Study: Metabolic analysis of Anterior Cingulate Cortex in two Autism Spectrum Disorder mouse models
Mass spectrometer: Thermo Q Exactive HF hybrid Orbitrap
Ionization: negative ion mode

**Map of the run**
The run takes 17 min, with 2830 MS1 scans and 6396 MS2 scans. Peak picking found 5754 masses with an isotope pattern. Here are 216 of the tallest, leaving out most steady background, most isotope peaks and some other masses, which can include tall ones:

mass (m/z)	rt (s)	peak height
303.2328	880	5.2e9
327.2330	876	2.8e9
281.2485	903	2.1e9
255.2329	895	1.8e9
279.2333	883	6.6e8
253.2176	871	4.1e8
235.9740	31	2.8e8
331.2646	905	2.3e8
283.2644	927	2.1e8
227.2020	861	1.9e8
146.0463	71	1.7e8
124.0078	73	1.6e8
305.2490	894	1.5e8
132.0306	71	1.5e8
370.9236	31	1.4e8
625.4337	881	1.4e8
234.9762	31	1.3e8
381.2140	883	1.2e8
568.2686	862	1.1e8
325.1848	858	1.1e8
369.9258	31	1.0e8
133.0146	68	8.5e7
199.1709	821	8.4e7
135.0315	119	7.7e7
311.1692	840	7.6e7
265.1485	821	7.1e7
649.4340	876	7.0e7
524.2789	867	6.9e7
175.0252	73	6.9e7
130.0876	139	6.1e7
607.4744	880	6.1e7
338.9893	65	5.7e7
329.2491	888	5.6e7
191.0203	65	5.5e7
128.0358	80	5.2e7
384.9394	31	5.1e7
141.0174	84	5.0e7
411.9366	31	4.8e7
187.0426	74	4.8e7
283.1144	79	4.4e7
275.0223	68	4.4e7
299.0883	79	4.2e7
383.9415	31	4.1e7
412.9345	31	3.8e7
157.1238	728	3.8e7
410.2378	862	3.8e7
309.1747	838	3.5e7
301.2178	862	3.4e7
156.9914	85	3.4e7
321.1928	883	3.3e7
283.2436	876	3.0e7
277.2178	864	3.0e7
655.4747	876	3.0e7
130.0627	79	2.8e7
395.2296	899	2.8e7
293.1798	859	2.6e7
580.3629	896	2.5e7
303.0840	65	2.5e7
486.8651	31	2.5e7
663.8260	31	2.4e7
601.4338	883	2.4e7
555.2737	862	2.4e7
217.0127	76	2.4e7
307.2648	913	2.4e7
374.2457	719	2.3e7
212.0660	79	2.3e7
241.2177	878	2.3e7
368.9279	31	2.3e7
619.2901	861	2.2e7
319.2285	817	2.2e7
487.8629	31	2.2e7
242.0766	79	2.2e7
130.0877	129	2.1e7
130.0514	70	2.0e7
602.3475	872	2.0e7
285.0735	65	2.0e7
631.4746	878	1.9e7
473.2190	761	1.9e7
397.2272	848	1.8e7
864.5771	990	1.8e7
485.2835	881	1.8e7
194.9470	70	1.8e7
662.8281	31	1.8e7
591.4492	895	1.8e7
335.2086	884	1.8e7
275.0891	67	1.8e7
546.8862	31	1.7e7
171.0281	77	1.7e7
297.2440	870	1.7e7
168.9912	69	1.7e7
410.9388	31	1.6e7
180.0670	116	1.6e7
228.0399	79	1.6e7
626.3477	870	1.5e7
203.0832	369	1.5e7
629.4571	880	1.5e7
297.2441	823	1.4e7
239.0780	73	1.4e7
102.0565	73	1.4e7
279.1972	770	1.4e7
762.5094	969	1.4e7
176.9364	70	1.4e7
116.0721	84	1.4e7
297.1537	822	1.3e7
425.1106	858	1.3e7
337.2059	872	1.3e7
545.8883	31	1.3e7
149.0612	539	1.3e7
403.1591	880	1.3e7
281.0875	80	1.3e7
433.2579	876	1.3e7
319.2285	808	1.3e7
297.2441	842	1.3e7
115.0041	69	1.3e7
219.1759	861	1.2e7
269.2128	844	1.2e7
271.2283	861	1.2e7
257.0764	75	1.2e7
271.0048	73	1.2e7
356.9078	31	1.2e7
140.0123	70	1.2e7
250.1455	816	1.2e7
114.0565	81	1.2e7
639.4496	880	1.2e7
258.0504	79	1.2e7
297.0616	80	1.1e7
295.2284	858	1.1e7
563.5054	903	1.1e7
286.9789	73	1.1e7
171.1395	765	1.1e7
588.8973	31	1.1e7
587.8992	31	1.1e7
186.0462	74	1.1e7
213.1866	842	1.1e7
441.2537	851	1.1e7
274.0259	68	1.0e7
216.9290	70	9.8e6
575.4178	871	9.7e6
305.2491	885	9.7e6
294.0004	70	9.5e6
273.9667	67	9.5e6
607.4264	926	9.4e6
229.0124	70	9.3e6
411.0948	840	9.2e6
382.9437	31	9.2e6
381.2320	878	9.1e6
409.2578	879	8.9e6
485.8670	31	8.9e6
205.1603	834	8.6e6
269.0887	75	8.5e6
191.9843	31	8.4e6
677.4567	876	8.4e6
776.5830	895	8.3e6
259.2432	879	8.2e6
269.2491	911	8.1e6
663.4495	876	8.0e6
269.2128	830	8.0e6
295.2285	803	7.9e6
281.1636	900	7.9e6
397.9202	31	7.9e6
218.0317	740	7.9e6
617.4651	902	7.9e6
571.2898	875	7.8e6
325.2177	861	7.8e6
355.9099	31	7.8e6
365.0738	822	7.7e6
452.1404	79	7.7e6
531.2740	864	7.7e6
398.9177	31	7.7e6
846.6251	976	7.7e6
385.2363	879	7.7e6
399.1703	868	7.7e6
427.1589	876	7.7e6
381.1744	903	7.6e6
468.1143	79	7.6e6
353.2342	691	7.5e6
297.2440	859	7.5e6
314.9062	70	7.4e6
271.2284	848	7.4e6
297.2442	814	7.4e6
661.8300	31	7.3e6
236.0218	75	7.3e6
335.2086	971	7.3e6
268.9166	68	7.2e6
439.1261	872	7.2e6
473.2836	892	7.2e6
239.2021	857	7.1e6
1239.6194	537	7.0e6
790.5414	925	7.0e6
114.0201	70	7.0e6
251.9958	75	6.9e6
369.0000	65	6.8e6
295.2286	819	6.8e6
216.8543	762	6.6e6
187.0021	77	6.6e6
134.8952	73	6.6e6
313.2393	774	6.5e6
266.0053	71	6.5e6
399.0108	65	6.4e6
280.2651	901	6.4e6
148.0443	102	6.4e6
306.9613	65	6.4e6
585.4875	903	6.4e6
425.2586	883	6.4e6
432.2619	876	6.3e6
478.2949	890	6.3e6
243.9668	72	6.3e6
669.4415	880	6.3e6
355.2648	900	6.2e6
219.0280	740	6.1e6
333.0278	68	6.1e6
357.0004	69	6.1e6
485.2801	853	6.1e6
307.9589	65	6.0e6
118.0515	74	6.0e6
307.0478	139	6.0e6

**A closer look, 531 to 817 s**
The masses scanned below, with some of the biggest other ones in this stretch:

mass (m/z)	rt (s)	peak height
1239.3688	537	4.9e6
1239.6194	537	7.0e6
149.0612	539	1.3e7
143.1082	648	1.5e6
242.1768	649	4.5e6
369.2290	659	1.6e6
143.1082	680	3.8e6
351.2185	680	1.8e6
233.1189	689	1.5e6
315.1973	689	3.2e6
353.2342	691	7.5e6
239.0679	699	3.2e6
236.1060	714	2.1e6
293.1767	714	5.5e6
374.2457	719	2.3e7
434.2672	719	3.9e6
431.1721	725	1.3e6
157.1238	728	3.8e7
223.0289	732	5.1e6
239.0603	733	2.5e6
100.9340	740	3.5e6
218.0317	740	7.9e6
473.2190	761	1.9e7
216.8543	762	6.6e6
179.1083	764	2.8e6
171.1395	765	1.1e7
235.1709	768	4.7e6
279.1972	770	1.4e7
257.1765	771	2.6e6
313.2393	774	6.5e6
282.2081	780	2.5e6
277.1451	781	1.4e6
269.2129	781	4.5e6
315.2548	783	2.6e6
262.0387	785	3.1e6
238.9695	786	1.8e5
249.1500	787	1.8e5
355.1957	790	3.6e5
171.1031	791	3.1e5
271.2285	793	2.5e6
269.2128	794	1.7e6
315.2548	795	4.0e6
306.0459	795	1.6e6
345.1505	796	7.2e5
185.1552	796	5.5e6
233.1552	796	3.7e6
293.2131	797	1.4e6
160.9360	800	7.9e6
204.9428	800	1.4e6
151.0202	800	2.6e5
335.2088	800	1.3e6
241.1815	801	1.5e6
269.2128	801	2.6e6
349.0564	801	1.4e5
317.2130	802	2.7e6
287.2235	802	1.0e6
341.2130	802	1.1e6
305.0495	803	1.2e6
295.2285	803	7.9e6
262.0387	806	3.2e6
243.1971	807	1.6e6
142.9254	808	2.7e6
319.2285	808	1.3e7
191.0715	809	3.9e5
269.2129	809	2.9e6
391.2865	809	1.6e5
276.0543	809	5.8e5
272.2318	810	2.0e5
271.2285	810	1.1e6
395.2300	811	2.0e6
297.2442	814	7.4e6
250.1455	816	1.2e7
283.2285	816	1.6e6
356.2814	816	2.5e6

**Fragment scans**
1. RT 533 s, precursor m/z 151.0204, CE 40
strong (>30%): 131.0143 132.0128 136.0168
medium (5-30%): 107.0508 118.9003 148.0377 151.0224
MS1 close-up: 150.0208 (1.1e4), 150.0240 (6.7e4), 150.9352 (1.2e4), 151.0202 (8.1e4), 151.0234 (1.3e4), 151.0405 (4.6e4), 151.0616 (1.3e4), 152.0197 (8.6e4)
Neutral losses: HF to 131.0143. The spectrum may be mixed.

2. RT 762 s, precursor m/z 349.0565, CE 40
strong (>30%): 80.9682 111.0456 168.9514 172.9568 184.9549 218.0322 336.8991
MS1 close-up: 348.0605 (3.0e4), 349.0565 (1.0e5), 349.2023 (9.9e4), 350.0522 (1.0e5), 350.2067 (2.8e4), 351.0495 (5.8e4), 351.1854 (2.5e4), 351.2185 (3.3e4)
Likely inorganic or metal-containing ion. Confidence 0.65.

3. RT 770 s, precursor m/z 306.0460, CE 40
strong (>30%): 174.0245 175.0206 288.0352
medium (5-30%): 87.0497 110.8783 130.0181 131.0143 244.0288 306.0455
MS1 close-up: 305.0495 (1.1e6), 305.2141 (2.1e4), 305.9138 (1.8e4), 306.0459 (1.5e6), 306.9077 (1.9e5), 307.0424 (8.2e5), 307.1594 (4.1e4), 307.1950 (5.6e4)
C14H10ClFN3O2- fits the precursor's mass; [M-H]- of C14H11ClFN3O2. Structure not assigned.
Peaks: 306.0455 = precursor; 288.0352 = C14H8ClFN3O- (loss of H2O); 244.0288 = C12H7ClN3O- (loss of C2H3FO); 174.0245 = C6H6ClFN3-; 130.0181 = C4H5ClN3-

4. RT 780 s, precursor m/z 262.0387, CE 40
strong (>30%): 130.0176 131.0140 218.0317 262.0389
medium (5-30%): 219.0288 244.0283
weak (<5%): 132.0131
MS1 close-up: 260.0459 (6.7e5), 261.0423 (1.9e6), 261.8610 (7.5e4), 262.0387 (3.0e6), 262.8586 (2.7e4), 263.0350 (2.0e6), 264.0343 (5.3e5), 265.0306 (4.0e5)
Likely metal adduct ion. Confidence 0.60.

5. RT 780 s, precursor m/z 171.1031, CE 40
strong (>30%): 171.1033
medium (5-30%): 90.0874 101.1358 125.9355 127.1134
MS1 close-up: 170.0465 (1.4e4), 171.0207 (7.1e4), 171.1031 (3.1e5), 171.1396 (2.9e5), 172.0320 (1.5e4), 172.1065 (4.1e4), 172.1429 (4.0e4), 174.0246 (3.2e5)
The ion is C9H15O3-. The spectrum may be mixed.

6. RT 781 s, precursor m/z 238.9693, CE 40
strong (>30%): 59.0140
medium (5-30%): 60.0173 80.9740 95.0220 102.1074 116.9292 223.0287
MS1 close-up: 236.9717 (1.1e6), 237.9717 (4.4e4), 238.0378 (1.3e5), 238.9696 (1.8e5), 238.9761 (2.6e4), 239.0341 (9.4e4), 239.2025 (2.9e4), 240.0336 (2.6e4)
Tentative formulas, best first: C6H7O6S2-, score 0.11. The spectrum may be mixed.

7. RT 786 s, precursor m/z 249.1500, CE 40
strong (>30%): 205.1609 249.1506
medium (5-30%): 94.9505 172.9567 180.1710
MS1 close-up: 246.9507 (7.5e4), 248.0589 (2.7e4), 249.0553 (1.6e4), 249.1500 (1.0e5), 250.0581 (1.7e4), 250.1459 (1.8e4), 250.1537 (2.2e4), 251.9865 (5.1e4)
The ion is C15H21O3-. Confidence 0.95.
Possible structures for C15H22O3 [M-H]- (probability): 3,5-Di-Tert-Butyl-4-Hydroxybenzoic Acid, CC(C)(C)c1cc(C(=O)O)cc(C(C)(C)C)c1O (12%); none of these (88%)
Peaks: 249.1506 = precursor; 205.1609 = C14H21O- (loss of CO2)

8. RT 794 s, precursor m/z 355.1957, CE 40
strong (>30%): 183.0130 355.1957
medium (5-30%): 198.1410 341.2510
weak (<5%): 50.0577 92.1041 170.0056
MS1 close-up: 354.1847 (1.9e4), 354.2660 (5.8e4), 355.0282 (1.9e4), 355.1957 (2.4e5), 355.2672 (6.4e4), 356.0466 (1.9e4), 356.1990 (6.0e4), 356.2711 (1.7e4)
Tentative formulas, best first: C19H31O4S-, score 0.13.

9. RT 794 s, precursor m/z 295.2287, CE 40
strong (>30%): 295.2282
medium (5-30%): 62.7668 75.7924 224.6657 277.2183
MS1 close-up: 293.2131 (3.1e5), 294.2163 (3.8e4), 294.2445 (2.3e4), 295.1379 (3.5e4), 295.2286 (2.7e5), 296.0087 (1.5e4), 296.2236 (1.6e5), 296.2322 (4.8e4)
The ion is C18H31O3-. This scan alone may not settle the call.

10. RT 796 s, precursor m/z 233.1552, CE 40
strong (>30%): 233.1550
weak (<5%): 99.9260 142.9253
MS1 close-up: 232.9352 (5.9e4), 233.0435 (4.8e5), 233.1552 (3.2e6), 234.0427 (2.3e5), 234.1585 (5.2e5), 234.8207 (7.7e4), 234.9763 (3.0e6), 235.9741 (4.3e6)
Ion formula probably C15H21O2-. This scan alone may not settle the call.

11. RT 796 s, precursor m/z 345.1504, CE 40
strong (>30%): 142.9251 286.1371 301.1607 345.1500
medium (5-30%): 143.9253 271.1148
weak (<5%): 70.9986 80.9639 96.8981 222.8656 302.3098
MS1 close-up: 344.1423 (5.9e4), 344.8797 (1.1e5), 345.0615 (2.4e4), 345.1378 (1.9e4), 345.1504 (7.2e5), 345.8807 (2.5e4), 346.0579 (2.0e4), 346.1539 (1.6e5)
The ion is C23H21O3-. Confidence 0.97.
Peaks: 345.1500 = precursor; 301.1607 = C22H21O- (loss of CO2); 286.1371 = C21H18O-•

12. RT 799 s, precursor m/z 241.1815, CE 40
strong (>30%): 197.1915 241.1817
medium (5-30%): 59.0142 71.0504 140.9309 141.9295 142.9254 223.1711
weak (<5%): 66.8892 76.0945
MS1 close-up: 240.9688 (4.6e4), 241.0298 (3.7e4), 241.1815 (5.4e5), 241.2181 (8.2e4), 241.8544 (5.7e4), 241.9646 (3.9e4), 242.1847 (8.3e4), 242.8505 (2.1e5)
Ion C14H25O3-, likely [M-H]- of C14H26O3; structure open. Confidence 0.93.
Possible structures for C14H26O3 [M-H]- (probability): 4-keto myristic acid, CCCCCCCCCCC(=O)CCC(=O)O (7%); 12-oxotetradecanoic acid, CCC(=O)CCCCCCCCCCC(=O)O (3%); none of these (90%)
Peaks: 241.1817 = precursor; 223.1711 = C14H23O2- (loss of H2O); 197.1915 = C13H25O- (loss of CO2); 71.0504 = C4H7O-; 59.0142 = C2H3O2-

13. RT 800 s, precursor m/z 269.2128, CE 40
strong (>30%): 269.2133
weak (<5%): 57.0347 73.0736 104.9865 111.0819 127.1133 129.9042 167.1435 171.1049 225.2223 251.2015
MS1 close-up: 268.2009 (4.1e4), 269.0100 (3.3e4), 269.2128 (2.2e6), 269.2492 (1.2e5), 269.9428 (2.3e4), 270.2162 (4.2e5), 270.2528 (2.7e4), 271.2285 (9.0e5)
The ion is C16H29O3-. Confidence 1.00. Likely class: Fatty Acyls.
Peaks: 269.2133 = precursor; 251.2015 = C16H27O2- (loss of H2O); 225.2223 = C15H29O- (loss of CO2); 127.1133 = C8H15O-; 111.0819 = C7H11O-; 57.0347 = C3H5O-

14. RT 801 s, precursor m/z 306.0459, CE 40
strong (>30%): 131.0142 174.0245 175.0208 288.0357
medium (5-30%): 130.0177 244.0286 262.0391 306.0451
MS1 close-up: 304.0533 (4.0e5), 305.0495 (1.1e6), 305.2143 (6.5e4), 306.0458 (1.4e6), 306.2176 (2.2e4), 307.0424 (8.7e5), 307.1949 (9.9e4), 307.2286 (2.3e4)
Tentative formulas, best first: C13H10FN3O3P-, score 0.62. The first would be C13H11FN3O3P as [M-H]-. Neutral losses: H2O to 288.0357.

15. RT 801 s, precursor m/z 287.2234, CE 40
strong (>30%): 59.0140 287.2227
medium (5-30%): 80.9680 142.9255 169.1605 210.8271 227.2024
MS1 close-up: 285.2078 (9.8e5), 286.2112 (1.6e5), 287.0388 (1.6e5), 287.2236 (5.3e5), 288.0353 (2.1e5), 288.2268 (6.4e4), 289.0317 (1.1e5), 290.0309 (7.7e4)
The ion is C16H31O4-. Confidence 1.00.
Peaks: 287.2227 = precursor; 227.2024 = C14H27O2- (loss of C2H4O2); 169.1605 = C11H21O-; 59.0140 = C2H3O2-

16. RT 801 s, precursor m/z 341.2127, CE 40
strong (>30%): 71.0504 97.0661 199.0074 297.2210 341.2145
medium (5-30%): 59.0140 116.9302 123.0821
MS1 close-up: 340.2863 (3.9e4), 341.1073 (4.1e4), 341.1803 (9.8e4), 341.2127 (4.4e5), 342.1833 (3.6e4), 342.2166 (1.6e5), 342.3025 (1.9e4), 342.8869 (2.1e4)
Ion C22H29O3-, likely [M-H]- of C22H30O3; structure open. Confidence 0.95.
Peaks: 341.2145 = precursor; 123.0821 = C8H11O-; 97.0661 = C6H9O-; 71.0504 = C4H7O-; 59.0140 = C2H3O2-

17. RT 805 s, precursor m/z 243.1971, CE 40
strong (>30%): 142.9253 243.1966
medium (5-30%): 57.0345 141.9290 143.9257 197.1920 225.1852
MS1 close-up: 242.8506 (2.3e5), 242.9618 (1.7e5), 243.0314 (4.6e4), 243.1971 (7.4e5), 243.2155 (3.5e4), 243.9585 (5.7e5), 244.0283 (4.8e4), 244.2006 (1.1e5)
The ion is C14H27O3-. Some main peaks are unassigned, so the spectrum may be mixed.

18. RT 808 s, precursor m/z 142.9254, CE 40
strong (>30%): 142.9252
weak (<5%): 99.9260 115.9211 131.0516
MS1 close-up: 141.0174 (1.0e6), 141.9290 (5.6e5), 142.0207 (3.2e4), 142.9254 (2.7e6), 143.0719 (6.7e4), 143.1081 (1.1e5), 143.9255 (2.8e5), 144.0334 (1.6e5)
Ion formula probably C3BrN2-. This scan alone may not settle the call.

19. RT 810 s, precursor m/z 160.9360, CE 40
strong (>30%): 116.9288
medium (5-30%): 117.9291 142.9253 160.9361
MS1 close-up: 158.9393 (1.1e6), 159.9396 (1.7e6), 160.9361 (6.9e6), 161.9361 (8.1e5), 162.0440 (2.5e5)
Likely inorganic or metal-containing ion. Confidence 0.80.

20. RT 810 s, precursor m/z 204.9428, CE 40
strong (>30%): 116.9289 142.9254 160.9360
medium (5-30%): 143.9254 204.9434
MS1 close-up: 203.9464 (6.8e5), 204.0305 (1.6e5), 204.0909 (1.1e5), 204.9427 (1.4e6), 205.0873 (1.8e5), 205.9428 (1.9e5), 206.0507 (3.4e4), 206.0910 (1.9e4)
Likely inorganic or metal-containing ion. Confidence 0.80.

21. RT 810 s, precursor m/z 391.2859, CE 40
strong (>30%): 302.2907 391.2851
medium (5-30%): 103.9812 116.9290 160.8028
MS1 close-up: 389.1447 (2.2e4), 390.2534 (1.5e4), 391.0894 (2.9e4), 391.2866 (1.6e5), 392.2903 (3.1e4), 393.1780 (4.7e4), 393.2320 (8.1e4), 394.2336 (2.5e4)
Ion formula probably C24H39O4-.

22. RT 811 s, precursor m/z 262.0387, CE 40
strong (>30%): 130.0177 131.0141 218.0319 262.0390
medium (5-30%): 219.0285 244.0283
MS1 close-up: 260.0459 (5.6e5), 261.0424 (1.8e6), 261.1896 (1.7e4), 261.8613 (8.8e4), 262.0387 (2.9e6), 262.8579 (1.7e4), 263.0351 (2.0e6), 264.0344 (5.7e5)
Likely metal adduct ion. Confidence 0.60.

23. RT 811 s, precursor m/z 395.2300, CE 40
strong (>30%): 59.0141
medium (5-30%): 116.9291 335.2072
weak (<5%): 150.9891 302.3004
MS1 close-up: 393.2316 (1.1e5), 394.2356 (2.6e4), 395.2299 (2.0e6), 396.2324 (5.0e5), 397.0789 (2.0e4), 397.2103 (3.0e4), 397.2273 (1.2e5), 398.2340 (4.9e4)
Tentative formulas, best first: C18H35O9-, score 0.56.

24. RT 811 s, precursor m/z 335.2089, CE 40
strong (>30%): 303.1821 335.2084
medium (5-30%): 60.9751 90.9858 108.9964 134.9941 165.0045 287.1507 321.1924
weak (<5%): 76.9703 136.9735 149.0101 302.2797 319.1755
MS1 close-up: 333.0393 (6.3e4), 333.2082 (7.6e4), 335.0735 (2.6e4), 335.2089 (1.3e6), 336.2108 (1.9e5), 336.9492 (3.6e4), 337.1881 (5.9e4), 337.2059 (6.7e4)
Tentative formulas, best first: C16H31O7-, score 0.72. The first would be C16H32O7 as [M-H]-. Under C16H31O7-: assigned ions: 321.1924 C15H29O7-, 303.1821 C15H27O6-, 287.1507 C14H23O6-, 165.0045 C4H5O7-, 149.0101 C4H5O6-, 134.9941 C3H3O6-. Neutral losses: CH4O to 303.1821.

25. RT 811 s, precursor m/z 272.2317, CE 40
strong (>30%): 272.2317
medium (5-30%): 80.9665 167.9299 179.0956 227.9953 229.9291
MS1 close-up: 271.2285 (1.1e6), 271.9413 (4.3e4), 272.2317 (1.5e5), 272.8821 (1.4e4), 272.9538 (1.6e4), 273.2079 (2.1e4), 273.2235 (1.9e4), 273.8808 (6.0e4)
Ion formula probably C16H31O3-. What was isolated is the M+1 isotope of that ion.

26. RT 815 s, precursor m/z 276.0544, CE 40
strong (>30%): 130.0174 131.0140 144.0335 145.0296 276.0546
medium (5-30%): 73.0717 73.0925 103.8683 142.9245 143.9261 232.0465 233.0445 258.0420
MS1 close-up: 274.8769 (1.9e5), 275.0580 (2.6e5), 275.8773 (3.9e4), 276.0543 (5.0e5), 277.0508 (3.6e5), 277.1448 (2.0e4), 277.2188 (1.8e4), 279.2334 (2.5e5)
Tentative formulas, best first: C13H11ClN3O2-, score 0.30.

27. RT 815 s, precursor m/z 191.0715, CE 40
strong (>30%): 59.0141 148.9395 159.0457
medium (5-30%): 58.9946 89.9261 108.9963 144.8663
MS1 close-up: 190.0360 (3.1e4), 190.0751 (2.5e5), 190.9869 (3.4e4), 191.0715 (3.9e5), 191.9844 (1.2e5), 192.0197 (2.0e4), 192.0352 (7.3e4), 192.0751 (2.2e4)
Neutral losses: CH4O to 159.0457.

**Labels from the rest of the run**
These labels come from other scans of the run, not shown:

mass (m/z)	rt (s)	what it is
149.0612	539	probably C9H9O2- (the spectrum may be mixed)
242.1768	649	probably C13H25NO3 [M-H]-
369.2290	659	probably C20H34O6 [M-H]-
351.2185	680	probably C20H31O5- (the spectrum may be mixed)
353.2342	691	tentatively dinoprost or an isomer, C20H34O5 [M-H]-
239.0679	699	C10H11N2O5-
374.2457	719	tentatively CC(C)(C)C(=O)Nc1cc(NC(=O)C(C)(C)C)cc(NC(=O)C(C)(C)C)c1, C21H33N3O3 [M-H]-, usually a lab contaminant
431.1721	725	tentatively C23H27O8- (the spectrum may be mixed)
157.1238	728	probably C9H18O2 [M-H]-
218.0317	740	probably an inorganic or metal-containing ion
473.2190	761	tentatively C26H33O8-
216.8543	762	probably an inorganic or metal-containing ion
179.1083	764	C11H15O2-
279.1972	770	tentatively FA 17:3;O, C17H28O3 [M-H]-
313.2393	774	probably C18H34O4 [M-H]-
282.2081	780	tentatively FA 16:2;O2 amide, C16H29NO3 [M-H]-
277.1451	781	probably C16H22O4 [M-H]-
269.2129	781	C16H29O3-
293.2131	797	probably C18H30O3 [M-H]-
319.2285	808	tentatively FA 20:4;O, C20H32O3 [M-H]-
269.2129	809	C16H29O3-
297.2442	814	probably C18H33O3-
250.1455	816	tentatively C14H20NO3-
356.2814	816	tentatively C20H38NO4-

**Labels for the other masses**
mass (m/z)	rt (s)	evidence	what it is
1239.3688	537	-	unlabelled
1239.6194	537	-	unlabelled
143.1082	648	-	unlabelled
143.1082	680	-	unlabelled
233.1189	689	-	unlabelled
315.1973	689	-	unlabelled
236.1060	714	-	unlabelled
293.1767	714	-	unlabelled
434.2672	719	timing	probably [M+CH3COO]- of the molecule that gives 374.2457 (C21H33N3O3), usually a lab contaminant
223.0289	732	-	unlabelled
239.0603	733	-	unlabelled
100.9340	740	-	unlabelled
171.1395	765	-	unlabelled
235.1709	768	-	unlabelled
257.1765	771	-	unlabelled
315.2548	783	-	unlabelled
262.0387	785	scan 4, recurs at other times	probably a metal adduct ion (perhaps background, or a peak's tail)
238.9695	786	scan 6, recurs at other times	unlabelled (perhaps background, or a peak's tail)
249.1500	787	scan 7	C15H21O3-
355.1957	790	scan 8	unlabelled
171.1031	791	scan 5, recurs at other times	probably C9H15O3- (the spectrum may be mixed) (perhaps background, or a peak's tail)
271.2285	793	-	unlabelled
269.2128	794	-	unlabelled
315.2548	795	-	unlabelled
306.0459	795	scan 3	probably C14H11ClFN3O2 [M-H]-
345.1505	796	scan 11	C23H21O3-
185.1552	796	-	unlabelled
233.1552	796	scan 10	tentatively C15H21O2-
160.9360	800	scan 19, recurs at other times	probably an inorganic or metal-containing ion (perhaps background, or a peak's tail)
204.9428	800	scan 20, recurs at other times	probably an inorganic or metal-containing ion (perhaps background, or a peak's tail)
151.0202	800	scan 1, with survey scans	probably an isotope peak of 149.0246
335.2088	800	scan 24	unlabelled
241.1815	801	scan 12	probably C14H26O3 [M-H]-
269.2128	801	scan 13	C16H29O3-
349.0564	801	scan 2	probably an inorganic or metal-containing ion
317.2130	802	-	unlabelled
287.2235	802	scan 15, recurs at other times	C16H31O4- (perhaps background, or a peak's tail)
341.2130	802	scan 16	probably C22H30O3 [M-H]-
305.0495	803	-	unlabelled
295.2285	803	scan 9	probably C18H31O3-
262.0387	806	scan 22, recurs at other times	probably a metal adduct ion (perhaps background, or a peak's tail)
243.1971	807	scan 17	probably C14H27O3- (the spectrum may be mixed)
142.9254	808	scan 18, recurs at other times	tentatively C3BrN2- (perhaps background, or a peak's tail)
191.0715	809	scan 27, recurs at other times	unlabelled (perhaps background, or a peak's tail)
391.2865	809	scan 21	tentatively C24H39O4-
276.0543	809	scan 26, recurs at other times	unlabelled (perhaps background, or a peak's tail)
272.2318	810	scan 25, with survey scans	probably an isotope peak of 271.2285
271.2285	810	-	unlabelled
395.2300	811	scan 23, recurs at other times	unlabelled (perhaps background, or a peak's tail)
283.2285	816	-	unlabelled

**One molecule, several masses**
- At 719 s, 2 masses probably come from one molecule, tentatively CC(C)(C)C(=O)Nc1cc(NC(=O)C(C)(C)C)cc(NC(=O)C(C)(C)C)c1 (C21H33N3O3), usually a lab contaminant: 374.2457 [M-H]- and 434.2672 [M+CH3COO]-.